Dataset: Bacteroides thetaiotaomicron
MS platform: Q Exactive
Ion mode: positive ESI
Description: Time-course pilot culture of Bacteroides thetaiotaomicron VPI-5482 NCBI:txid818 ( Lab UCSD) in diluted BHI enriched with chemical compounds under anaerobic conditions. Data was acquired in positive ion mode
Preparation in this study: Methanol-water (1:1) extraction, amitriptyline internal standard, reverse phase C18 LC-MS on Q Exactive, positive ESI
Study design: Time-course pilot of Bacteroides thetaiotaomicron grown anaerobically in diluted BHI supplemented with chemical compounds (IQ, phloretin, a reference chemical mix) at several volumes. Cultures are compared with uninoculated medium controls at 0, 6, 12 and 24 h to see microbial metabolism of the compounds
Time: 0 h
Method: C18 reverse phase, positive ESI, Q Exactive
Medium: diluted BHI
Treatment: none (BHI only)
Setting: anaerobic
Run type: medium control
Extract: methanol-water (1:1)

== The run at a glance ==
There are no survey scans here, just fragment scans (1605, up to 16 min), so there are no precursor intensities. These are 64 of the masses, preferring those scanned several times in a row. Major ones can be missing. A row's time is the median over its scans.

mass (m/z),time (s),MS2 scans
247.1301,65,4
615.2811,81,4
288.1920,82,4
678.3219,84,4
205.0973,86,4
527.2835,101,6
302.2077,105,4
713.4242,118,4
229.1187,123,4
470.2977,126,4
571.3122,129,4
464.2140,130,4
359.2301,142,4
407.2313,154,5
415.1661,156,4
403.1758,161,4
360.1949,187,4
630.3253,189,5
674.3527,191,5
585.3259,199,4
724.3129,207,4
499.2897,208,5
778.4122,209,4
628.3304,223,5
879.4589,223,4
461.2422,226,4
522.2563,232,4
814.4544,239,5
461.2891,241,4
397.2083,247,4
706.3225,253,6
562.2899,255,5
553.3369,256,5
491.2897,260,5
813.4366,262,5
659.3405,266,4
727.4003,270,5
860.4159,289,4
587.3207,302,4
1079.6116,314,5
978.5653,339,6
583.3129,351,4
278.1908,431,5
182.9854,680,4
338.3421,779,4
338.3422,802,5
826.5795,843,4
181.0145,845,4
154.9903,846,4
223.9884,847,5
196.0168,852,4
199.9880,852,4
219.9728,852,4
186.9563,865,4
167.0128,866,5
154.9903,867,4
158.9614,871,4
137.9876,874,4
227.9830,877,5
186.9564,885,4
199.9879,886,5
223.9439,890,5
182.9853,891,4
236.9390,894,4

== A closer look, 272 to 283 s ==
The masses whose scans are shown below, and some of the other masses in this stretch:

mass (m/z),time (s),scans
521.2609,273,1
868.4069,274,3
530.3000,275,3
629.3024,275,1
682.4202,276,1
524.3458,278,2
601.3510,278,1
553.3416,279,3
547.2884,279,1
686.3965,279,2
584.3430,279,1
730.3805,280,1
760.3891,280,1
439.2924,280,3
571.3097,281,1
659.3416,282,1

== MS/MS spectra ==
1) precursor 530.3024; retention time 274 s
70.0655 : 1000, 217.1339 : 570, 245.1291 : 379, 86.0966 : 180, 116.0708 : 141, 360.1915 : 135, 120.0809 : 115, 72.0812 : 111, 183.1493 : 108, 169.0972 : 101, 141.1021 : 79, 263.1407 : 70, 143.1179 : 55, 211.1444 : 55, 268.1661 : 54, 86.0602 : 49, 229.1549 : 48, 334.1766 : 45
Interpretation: By mass alone: 169.0972 C8H13N2O2+, 143.1179 C7H15N2O+, 141.1021 C7H13N2O+, 120.0809 C8H10N+, 116.0708 C5H10NO2+, 86.0966 C5H12N+, 72.0812 C4H10N+, 70.0655 C4H8N+. Candidate ion formulas, none certain: C32H40N3O4+, score 0.37.

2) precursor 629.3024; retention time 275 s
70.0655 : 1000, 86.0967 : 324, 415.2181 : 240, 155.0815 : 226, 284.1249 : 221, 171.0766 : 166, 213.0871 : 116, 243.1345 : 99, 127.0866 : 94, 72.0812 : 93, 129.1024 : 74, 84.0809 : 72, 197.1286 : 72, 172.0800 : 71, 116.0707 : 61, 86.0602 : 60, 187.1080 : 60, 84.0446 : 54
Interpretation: By mass alone: 171.0766 C7H11N2O3+, 155.0815 C7H11N2O2+, 129.1024 C6H13N2O+, 127.0866 C6H11N2O+, 116.0707 C5H10NO2+, 86.0967 C5H12N+, 86.0602 C4H8NO+, 84.0809 C5H10N+, 84.0446 C4H6NO+, 72.0812 C4H10N+, 70.0655 C4H8N+.

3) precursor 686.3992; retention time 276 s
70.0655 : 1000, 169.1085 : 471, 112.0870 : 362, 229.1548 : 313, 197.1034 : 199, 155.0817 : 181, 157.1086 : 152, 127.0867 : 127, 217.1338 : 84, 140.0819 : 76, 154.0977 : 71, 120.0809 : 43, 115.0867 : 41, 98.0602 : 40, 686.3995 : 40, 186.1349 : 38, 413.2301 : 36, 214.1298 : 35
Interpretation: Tentatively CCC(C)C(NC(=O)C1CCCN1C(=O)C(Cc1ccccc1)NC(=O)C1CCCN1C(=O)CNC(=O)C(N)CCCNC(=N)N)C(=O)O or a related isomer (C33H51N9O7, [M+H]+).
Assigned peaks:
  70.0655 C4H8N+
  98.0602 C5H8NO+
  112.0870 C5H10N3+
  115.0867 C5H11N2O+
  120.0809 C8H10N+
  127.0867 C6H11N2O+
  140.0819 C6H10N3O+
  154.0977 C7H12N3O+
  155.0817 C7H11N2O2+
  157.1086 C6H13N4O+
  169.1085 C7H13N4O+
  197.1034 C8H13N4O2+
  217.1338 C13H17N2O+
  229.1548 C11H21N2O3+
  686.3995 C33H52N9O7+ precursor

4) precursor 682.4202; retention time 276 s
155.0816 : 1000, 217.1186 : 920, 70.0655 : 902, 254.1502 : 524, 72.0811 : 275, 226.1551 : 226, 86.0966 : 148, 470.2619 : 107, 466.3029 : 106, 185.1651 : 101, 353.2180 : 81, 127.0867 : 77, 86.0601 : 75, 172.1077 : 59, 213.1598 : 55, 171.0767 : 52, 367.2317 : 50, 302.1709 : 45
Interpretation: By mass alone: 172.1077 C7H14N3O2+, 171.0767 C7H11N2O3+, 155.0816 C7H11N2O2+, 127.0867 C6H11N2O+, 86.0966 C5H12N+, 86.0601 C4H8NO+, 72.0811 C4H10N+, 70.0655 C4H8N+.

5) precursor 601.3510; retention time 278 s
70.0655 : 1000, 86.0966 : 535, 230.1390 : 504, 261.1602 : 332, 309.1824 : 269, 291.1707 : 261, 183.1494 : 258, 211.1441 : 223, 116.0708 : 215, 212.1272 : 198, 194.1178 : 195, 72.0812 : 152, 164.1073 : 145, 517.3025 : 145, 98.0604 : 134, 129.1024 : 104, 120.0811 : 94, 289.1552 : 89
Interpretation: By mass alone: 164.1073 C10H14NO+, 129.1024 C6H13N2O+, 120.0811 C8H10N+, 116.0708 C5H10NO2+, 98.0604 C5H8NO+, 86.0966 C5H12N+, 72.0812 C4H10N+, 70.0655 C4H8N+. Candidate ion formulas, none certain: C33H49N2O8+, score 0.10.

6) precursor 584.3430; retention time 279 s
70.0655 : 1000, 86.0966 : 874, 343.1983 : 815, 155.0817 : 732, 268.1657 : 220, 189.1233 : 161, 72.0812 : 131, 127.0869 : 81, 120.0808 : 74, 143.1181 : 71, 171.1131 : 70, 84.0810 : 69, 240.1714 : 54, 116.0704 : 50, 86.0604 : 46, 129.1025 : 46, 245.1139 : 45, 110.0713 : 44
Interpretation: By mass alone: 171.1131 C8H15N2O2+, 155.0817 C7H11N2O2+, 143.1181 C7H15N2O+, 127.0869 C6H11N2O+, 120.0808 C8H10N+, 116.0704 C5H10NO2+, 86.0966 C5H12N+, 84.0810 C5H10N+, 72.0812 C4H10N+, 70.0655 C4H8N+.

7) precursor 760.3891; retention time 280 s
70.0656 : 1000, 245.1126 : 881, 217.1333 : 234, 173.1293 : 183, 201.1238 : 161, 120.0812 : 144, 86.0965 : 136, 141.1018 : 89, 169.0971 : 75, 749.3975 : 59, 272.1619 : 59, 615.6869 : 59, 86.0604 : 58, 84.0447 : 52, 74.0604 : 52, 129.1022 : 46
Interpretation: Best ion formula, uncertain: C36H54N7O11+.
Assigned peaks:
  70.0656 C4H8N+
  74.0604 C3H8NO+
  84.0447 C4H6NO+
  86.0604 C4H8NO+
  86.0965 C5H12N+
  120.0812 C8H10N+
  129.1022 C6H13N2O+
  141.1018 C7H13N2O+
  169.0971 C8H13N2O2+
  173.1293 C8H17N2O2+
  201.1238 C9H17N2O3+
  217.1333 C13H17N2O+
  245.1126 C10H17N2O5+
  272.1619 C13H18N7+

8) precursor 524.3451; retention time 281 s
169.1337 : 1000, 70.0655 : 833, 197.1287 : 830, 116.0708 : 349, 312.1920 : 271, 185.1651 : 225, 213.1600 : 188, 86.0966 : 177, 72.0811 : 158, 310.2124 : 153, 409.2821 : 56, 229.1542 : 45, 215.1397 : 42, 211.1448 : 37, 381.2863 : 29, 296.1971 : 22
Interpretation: Tentatively CC(C)CC(NC(=O)C(N)C(C)C)C(=O)N1CCCC1C(=O)NC(C(=O)N1CCCC1C(=O)O)C(C)C or a related isomer (C26H45N5O6, [M+H]+).
Assigned peaks:
  70.0655 C4H8N+
  72.0811 C4H10N+
  86.0966 C5H12N+
  116.0708 C5H10NO2+
  169.1337 C9H17N2O+
  185.1651 C10H21N2O+
  197.1287 C10H17N2O2+
  213.1600 C11H21N2O2+
  215.1397 C10H19N2O3+
  229.1542 C11H21N2O3+
  310.2124 C16H28N3O3+
  312.1920 C15H26N3O4+
  409.2821 C21H37N4O4+

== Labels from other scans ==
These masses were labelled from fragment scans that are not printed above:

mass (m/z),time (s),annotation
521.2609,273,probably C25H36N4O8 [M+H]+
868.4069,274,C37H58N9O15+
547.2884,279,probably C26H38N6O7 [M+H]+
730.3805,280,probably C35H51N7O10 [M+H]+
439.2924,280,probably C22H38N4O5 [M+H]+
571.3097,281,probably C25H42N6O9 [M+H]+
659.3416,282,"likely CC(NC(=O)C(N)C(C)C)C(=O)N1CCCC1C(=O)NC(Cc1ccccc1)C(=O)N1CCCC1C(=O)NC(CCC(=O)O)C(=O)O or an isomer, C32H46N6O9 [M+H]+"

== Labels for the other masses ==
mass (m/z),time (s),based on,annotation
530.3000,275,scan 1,unknown
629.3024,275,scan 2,unknown
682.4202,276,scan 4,unknown
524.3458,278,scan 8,"tentatively CC(C)CC(NC(=O)C(N)C(C)C)C(=O)N1CCCC1C(=O)NC(C(=O)N1CCCC1C(=O)O)C(C)C or an isomer, C26H45N5O6 [M+H]+"
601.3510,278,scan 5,unknown
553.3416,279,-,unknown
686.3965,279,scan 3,"tentatively CCC(C)C(NC(=O)C1CCCN1C(=O)C(Cc1ccccc1)NC(=O)C1CCCN1C(=O)CNC(=O)C(N)CCCNC(=N)N)C(=O)O or an isomer, C33H51N9O7 [M+H]+"
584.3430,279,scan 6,unknown
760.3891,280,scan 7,tentatively C36H54N7O11+